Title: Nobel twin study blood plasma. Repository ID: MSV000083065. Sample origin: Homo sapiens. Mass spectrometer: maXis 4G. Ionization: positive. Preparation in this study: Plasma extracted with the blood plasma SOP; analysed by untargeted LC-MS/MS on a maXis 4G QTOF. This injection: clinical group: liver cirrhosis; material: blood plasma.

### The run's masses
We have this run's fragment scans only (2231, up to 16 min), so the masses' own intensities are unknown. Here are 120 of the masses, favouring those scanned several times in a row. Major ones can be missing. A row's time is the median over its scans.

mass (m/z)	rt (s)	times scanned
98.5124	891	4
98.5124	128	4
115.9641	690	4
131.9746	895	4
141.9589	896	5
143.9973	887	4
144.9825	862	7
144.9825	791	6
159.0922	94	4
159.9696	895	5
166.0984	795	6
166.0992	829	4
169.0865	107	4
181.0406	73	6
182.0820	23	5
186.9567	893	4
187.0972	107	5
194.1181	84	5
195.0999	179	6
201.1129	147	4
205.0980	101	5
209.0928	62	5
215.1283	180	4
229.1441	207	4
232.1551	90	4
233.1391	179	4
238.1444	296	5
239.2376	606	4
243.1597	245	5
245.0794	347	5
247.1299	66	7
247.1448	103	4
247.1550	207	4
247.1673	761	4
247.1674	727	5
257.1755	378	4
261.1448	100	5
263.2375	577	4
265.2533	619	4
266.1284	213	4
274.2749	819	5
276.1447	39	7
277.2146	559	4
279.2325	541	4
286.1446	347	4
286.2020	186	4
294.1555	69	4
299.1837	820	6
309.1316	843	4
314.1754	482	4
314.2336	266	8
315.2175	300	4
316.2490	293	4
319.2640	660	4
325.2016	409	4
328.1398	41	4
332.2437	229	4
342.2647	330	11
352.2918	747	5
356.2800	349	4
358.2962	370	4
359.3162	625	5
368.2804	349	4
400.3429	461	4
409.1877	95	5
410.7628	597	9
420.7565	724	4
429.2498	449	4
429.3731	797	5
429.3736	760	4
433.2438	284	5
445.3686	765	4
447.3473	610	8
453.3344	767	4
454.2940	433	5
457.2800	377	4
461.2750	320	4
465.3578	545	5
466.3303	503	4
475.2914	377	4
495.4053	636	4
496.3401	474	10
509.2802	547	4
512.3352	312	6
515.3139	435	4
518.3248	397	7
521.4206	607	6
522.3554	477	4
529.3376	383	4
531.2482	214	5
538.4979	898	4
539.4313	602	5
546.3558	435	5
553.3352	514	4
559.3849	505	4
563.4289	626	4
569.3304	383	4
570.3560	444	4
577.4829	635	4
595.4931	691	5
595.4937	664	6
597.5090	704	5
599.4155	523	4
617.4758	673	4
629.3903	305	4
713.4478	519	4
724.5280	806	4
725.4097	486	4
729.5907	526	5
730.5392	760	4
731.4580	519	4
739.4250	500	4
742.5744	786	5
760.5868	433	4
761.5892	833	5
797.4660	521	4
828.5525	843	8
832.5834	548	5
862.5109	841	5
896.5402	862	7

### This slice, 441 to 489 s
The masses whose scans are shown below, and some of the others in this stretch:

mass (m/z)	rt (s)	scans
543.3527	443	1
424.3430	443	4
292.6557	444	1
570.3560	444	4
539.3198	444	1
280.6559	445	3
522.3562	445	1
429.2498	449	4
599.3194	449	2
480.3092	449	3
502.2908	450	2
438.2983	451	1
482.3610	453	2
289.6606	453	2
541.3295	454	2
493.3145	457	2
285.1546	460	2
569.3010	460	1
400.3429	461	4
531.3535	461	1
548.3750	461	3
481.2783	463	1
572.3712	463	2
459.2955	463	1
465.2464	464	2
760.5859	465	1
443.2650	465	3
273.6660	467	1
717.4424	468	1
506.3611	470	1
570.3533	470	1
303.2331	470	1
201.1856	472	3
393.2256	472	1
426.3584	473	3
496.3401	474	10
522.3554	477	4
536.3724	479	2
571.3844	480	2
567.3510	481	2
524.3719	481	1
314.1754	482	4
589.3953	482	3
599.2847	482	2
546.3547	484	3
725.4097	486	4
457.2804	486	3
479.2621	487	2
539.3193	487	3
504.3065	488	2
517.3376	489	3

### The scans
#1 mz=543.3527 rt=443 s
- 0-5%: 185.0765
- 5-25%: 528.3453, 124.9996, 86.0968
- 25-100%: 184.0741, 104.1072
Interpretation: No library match. No formula scored well. Fragments with one fitting formula: 104.1072 C5H14NO+, 86.0968 C5H12N+. Often a marker: 104.1072 (choline); isomers are possible.

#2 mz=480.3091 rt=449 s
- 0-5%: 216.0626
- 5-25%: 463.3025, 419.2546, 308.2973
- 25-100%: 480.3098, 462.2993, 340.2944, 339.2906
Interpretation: Level 3: LPE 18:1 | C23H46NO7P | [M+H]+. Double-bond position and branching are not determined.
Assigned peaks: 216.0626 C5H15NO6P+; 308.2973 C20H38NO+; 339.2906 C21H39O3+; 419.2546 C21H40O6P+ (C2H7NO lost); 462.2993 C23H45NO6P+ (H2O lost); 480.3098 C23H47NO7P+ (precursor)

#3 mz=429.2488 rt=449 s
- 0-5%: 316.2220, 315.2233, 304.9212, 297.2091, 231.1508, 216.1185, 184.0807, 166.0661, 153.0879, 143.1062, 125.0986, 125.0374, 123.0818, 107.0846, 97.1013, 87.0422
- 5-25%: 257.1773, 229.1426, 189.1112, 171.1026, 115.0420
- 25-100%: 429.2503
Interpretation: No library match. No formula scored well. Fragments with one fitting formula: 171.1026 C9H15O3+, 97.1013 C7H13+.

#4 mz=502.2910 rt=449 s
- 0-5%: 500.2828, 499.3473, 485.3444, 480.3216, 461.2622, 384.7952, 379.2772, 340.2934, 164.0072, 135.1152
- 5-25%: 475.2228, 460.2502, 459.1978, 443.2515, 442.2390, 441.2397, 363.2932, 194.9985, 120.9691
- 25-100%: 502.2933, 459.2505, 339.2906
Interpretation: Elutes with scan 2, and together they fit one molecule, C23H46NO7P, as [M+H]+ there and [M+Na]+ here. Probably LPE 18:1, C23H46NO7P, as [M+Na]+. (p = 0.74).
Assigned peaks: 120.9691 C2H2O4P+; 339.2906 C21H39O3+; 441.2397 C21H39NaO6P+ (C2H7NO lost); 459.2505 C21H41NaO7P+ (C2H5N lost); 502.2933 C23H46NNaO7P+ (precursor)

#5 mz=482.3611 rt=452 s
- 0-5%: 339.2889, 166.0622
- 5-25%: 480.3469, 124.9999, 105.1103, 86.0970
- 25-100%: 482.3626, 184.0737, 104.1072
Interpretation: Probably LPC O-16:0, C24H52NO6P, as [M+H]+. (p = 0.75).
Assigned peaks: 86.0970 C5H12N+; 104.1072 C5H14NO+; 124.9999 C2H6O4P+; 184.0737 C5H15NO4P+; 482.3626 C24H53NO6P+ (precursor)

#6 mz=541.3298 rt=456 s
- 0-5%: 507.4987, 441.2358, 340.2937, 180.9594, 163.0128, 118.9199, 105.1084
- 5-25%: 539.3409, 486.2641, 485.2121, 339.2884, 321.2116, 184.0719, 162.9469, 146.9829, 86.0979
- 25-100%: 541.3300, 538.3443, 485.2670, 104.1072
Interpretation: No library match. No formula scored well. Neutral losses: C4H8 to 485.2670. Fragments with one fitting formula: 104.1072 C5H14NO+. Often a marker: 104.1072 (choline); isomers are possible.

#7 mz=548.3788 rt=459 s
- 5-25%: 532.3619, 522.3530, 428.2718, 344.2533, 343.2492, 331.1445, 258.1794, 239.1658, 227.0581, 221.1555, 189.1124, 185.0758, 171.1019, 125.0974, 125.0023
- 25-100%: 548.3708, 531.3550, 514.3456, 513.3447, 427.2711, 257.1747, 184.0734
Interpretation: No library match. No formula scored well. Neutral losses: NH3 to 531.3550. Fragments with one fitting formula: 125.0974 C8H13O+.

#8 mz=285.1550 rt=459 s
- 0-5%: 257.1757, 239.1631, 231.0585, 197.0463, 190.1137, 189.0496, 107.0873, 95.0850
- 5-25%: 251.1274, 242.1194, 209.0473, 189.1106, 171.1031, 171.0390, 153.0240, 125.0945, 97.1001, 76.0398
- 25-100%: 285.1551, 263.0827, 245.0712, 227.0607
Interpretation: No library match. No formula scored well. Fragments with one fitting formula: 95.0850 C7H11+, 76.0398 C2H6NO2+.

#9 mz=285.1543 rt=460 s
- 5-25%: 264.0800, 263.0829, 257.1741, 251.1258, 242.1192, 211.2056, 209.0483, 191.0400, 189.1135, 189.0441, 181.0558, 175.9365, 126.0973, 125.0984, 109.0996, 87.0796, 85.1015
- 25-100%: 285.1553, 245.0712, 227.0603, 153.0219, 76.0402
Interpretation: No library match. No formula scored well. Fragments with one fitting formula: 85.1015 C6H13+, 76.0402 C2H6NO2+.

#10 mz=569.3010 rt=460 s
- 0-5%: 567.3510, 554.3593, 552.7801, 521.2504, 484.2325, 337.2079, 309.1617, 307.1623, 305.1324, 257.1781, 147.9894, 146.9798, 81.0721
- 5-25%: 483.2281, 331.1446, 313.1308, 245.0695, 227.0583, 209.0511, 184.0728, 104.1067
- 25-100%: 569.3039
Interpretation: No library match. No formula scored well. Fragments with one fitting formula: 104.1067 C5H14NO+. Often a marker: 104.1067 (choline); isomers are possible.

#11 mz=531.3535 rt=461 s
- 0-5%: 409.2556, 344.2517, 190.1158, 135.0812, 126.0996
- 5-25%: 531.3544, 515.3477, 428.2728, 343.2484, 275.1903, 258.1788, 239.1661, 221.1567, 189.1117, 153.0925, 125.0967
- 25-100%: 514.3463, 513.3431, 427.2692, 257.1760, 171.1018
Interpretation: Best ion formula, uncertain: C28H51O9+. (p = 0.56).
Assigned peaks: 125.0967 C8H13O+; 171.1018 C9H15O3+; 189.1117 C9H17O4+; 239.1661 C14H23O3+; 257.1760 C14H25O4+; 343.2484 C19H35O5+; 427.2692 C23H39O7+; 513.3431 C28H49O8+ (H2O lost); 531.3544 C28H51O9+ (precursor)
Structure candidates for C28H50O9 [M+H]+, most likely first: CC(C)(CO)COC(=O)CCCCCCCC(=O)OCC(C)(C)COC(=O)CCCCCCCC(=O)O (in silico) 0.10; other 0.90

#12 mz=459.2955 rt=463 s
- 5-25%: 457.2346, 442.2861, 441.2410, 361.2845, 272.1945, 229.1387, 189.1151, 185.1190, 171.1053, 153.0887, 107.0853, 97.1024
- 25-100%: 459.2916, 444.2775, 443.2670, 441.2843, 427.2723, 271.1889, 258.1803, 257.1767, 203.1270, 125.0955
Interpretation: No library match. No formula scored well. Neutral losses: H2O to 441.2843. Fragments with one fitting formula: 107.0853 C8H11+.

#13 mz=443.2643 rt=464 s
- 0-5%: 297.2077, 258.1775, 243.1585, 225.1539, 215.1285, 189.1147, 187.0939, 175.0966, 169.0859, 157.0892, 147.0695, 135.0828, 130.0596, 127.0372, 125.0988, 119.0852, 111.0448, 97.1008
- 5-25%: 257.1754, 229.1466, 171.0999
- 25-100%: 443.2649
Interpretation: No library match. No formula scored well. Neutral losses: C6H10O4 to 297.2077. Fragments with one fitting formula: 119.0852 C9H11+, 111.0448 C6H7O2+, 97.1008 C7H13+.

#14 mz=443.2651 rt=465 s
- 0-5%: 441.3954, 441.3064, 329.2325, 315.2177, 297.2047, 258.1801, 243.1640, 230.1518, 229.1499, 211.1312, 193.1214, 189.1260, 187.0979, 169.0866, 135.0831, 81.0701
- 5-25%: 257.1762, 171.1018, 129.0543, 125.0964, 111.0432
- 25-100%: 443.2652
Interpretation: Best ion formula, uncertain: C23H39O8+.

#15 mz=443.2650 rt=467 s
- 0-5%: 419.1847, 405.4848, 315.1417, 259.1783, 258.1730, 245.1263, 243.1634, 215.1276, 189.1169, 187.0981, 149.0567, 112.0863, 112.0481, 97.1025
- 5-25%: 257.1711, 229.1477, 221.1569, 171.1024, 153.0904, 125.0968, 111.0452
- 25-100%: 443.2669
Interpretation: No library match. No formula scored well. Fragments with one fitting formula: 171.1024 C9H15O3+, 125.0968 C8H13O+, 111.0452 C6H7O2+.

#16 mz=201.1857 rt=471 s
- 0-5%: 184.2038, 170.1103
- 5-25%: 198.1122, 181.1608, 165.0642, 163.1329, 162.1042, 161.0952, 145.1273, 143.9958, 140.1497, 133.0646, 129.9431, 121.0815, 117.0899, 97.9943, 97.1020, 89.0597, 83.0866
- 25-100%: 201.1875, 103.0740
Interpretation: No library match. No formula scored well. Fragments with one fitting formula: 97.1020 C7H13+, 89.0597 C4H9O2+, 83.0866 C6H11+. Often a marker: 89.0597 (polyethylene glycol unit); isomers are possible.

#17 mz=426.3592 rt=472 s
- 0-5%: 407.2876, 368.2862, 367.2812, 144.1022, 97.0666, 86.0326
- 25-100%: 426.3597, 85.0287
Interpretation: Ion formula C25H48NO4+; adduct and structure open. A better scan would help confirm this. (p = 0.97).
Assigned peaks: 85.0287 C4H5O2+; 144.1022 C7H14NO2+; 426.3597 C25H48NO4+ (precursor)

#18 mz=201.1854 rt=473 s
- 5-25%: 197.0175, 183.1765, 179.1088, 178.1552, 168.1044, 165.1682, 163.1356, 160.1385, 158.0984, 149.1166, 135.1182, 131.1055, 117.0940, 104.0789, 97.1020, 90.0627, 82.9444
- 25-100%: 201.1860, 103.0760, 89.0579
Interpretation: Likely formula C12H24O2 ([M+H]+, ion C12H25O2+).

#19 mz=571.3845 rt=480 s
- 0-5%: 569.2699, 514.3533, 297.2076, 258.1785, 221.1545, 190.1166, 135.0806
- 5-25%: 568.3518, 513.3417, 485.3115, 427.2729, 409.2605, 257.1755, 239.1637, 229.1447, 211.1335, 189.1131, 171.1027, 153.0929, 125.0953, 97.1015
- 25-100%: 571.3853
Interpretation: Best ion formula, uncertain: C31H55O9+. (p = 0.53).
Assigned peaks: 97.1015 C7H13+; 135.0806 C9H11O+; 171.1027 C9H15O3+; 189.1131 C9H17O4+; 211.1335 C12H19O3+; 221.1545 C14H21O2+; 229.1447 C12H21O4+; 239.1637 C14H23O3+; 257.1755 C14H25O4+; 297.2076 C17H29O4+; 409.2605 C23H37O6+; 485.3115 C26H45O8+ (C5H10O lost); 513.3417 C28H49O8+ (C3H6O lost); 514.3533 C28H50O8+•; 571.3853 C31H55O9+ (precursor)

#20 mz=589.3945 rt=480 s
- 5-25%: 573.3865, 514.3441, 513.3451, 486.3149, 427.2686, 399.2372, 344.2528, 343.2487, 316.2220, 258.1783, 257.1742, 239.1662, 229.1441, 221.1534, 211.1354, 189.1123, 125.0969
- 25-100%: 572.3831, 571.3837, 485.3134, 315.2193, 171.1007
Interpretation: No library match. No formula scored well. Neutral losses: H2O to 571.3837. Fragments with one fitting formula: 125.0969 C8H13O+.

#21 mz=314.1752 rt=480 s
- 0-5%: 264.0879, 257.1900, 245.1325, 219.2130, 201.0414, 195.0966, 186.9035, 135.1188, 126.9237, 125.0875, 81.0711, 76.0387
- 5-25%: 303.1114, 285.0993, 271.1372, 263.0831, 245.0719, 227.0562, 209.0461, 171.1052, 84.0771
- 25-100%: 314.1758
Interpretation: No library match. No formula scored well. Fragments with one fitting formula: 81.0711 C6H9+, 76.0387 C2H6NO2+.

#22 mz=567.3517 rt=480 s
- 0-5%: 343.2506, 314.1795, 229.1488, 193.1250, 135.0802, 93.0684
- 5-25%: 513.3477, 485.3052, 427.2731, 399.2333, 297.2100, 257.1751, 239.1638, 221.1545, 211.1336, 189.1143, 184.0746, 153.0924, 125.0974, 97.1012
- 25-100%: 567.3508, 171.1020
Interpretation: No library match. No formula scored well. Fragments with one fitting formula: 153.0924 C9H13O2+, 125.0974 C8H13O+, 97.1012 C7H13+.

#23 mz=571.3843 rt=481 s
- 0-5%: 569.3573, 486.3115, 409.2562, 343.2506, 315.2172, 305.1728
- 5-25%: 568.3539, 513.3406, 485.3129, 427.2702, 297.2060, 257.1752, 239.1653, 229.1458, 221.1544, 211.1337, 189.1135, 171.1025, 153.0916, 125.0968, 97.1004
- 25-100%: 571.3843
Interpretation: Best ion formula, uncertain: C31H55O9+. (p = 0.53).
Assigned peaks: 125.0968 C8H13O+; 153.0916 C9H13O2+; 171.1025 C9H15O3+; 189.1135 C9H17O4+; 211.1337 C12H19O3+; 221.1544 C14H21O2+; 239.1653 C14H23O3+; 257.1752 C14H25O4+; 297.2060 C17H29O4+; 315.2172 C17H31O5+; 343.2506 C19H35O5+; 427.2702 C23H39O7+; 485.3129 C26H45O8+ (C5H10O lost); 571.3843 C31H55O9+ (precursor)

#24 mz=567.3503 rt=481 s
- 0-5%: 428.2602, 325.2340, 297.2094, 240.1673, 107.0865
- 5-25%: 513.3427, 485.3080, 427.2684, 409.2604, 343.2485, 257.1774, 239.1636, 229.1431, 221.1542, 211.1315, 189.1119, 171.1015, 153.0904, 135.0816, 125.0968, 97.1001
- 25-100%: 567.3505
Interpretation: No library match. No formula scored well. Fragments with one fitting formula: 135.0816 C9H11O+, 125.0968 C8H13O+, 107.0865 C8H11+.

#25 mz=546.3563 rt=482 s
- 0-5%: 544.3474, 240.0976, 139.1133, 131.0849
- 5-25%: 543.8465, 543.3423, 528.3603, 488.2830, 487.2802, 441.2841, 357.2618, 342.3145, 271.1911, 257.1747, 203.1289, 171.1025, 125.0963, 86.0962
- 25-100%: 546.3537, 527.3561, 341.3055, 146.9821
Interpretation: Probably LPC 18:0 or its isomer PC O-18:0, C26H54NO7P, as [M+Na]+. This ion alone may not settle the call. (p = 0.85).
Assigned peaks: 86.0962 C5H12N+; 125.0963 C8H13O+; 131.0849 C10H11+; 146.9821 C2H5NaO4P+; 171.1025 C9H15O3+; 203.1289 C10H19O4+; 257.1747 C14H25O4+; 271.1911 C15H27O4+; 341.3055 C21H41O3+; 487.2802 C23H45NaO7P+ (C3H9N lost)

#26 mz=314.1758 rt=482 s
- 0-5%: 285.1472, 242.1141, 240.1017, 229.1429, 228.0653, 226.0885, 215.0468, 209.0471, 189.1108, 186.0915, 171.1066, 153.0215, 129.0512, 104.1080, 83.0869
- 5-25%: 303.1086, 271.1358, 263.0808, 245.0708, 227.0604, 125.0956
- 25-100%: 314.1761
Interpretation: Best ion formula, uncertain: C19H24NO3+.

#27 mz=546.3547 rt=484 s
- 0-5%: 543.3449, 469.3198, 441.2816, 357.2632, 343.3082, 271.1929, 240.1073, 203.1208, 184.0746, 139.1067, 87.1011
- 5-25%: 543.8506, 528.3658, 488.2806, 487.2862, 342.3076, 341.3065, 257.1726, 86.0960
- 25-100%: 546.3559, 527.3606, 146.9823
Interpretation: A weak lead: LPC 18:0 or its isomer PC O-18:0, C26H54NO7P, [M+Na]+. (p = 0.68).
Assigned peaks: 86.0960 C5H12N+; 146.9823 C2H5NaO4P+; 257.1726 C12H26NaO4+; 341.3065 C21H41O3+; 546.3559 C26H54NNaO7P+ (precursor)

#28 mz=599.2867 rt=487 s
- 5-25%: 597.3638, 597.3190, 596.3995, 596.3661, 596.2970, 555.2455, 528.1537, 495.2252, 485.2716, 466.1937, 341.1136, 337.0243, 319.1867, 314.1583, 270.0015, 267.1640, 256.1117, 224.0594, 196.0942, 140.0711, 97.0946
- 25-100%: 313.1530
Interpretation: Likely formula C34H38N4O6 ([M+H]+, ion C34H39N4O6+). (p = 0.89). Likely class: Tetrapyrroles and derivatives. A better scan would help confirm this.
Assigned peaks: 140.0711 C7H10NO2+; 196.0942 C5H14N3O5+; 256.1117 C19H14N+; 319.1867 C14H27N2O6+; 341.1136 C18H17N2O5+; 466.1937 C32H24N3O+; 495.2252 C26H31N4O6+
Structure candidates for C34H38N4O6 [M+H]+, most likely first: C=CC1=C(C)C(=Cc2[nH]c(Cc3[nH]c(C=C4NC(=O)C(C)=C4C=C)c(C)c3CCC(=O)O)c(CCC(=O)OC)c2C)NC1=O 0.14; C=CC1=C(C)C(=O)NC1=Cc1[nH]c(C(C)c2[nH]c(C=C3NC(=O)C(C)=C3C=C)c(C)c2CCC(=O)O)c(CCC(=O)O)c1C 0.08; C=CC1=C(C)C(=Cc2[nH]c(Cc3[nH]c(C=C4NC(=O)C(C)=C4C=C)c(C)c3CCC(=O)OC)c(CCC(=O)O)c2C)NC1=O 0.06; C=CC1=C(C)C(=O)NC1=Cc1[nH]c(Cc2[nH]c(C=C3NC(=O)C(C)=C3C=C)c(C)c2CCC(=O)OC)c(CCC(=O)O)c1C 0.04; other 0.68

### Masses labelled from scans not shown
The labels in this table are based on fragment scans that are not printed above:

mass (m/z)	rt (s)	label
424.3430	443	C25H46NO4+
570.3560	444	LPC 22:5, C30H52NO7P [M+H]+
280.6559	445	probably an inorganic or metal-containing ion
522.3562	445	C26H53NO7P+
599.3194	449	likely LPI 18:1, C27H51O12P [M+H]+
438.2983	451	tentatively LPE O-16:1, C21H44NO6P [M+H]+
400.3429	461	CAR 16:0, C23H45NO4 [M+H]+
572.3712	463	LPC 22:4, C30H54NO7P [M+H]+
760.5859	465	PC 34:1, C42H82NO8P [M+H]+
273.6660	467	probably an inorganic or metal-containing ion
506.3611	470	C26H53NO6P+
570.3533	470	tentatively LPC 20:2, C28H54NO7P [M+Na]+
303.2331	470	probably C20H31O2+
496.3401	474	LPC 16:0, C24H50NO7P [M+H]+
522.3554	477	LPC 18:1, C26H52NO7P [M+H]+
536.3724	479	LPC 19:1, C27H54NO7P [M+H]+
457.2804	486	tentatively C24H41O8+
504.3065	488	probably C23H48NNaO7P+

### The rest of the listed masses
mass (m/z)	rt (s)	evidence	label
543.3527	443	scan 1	no label
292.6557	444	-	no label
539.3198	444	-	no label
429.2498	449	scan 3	no label
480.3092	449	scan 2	LPE 18:1, C23H46NO7P [M+H]+
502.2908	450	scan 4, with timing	probably [M+Na]+ of the molecule that gives 480.3092 (LPE 18:1)
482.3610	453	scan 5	likely LPC O-16:0, C24H52NO6P [M+H]+
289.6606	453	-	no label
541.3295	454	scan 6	no label
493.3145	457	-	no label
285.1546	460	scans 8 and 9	no label
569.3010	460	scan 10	no label
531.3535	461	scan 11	tentatively C28H51O9+
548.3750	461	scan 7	no label
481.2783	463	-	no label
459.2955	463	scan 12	no label
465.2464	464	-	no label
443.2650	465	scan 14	tentatively C23H39O8+
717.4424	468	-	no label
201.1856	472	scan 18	probably C12H24O2 [M+H]+
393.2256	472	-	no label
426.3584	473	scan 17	probably C25H48NO4+
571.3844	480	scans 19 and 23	tentatively C31H55O9+
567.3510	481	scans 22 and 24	no label
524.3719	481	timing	probably [M+H]+ of the molecule that gives 546.3547 (likely LPC 18:0 or its isomer PC O-18:0)
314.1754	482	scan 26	tentatively C19H24NO3+
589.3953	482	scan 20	no label
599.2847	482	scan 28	probably C34H38N4O6 [M+H]+
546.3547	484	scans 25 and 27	likely LPC 18:0 or its isomer PC O-18:0, C26H54NO7P [M+Na]+
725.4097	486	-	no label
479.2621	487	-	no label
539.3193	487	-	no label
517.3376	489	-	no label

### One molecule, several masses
- At 449 s, 2 masses probably come from one molecule, LPE 18:1 (C23H46NO7P): 480.3092 [M+H]+ and 502.2908 [M+Na]+.
- At 484 s, 2 masses probably come from one molecule, likely LPC 18:0 or its isomer PC O-18:0 (C26H54NO7P): 546.3547 [M+Na]+ and 524.3719 [M+H]+.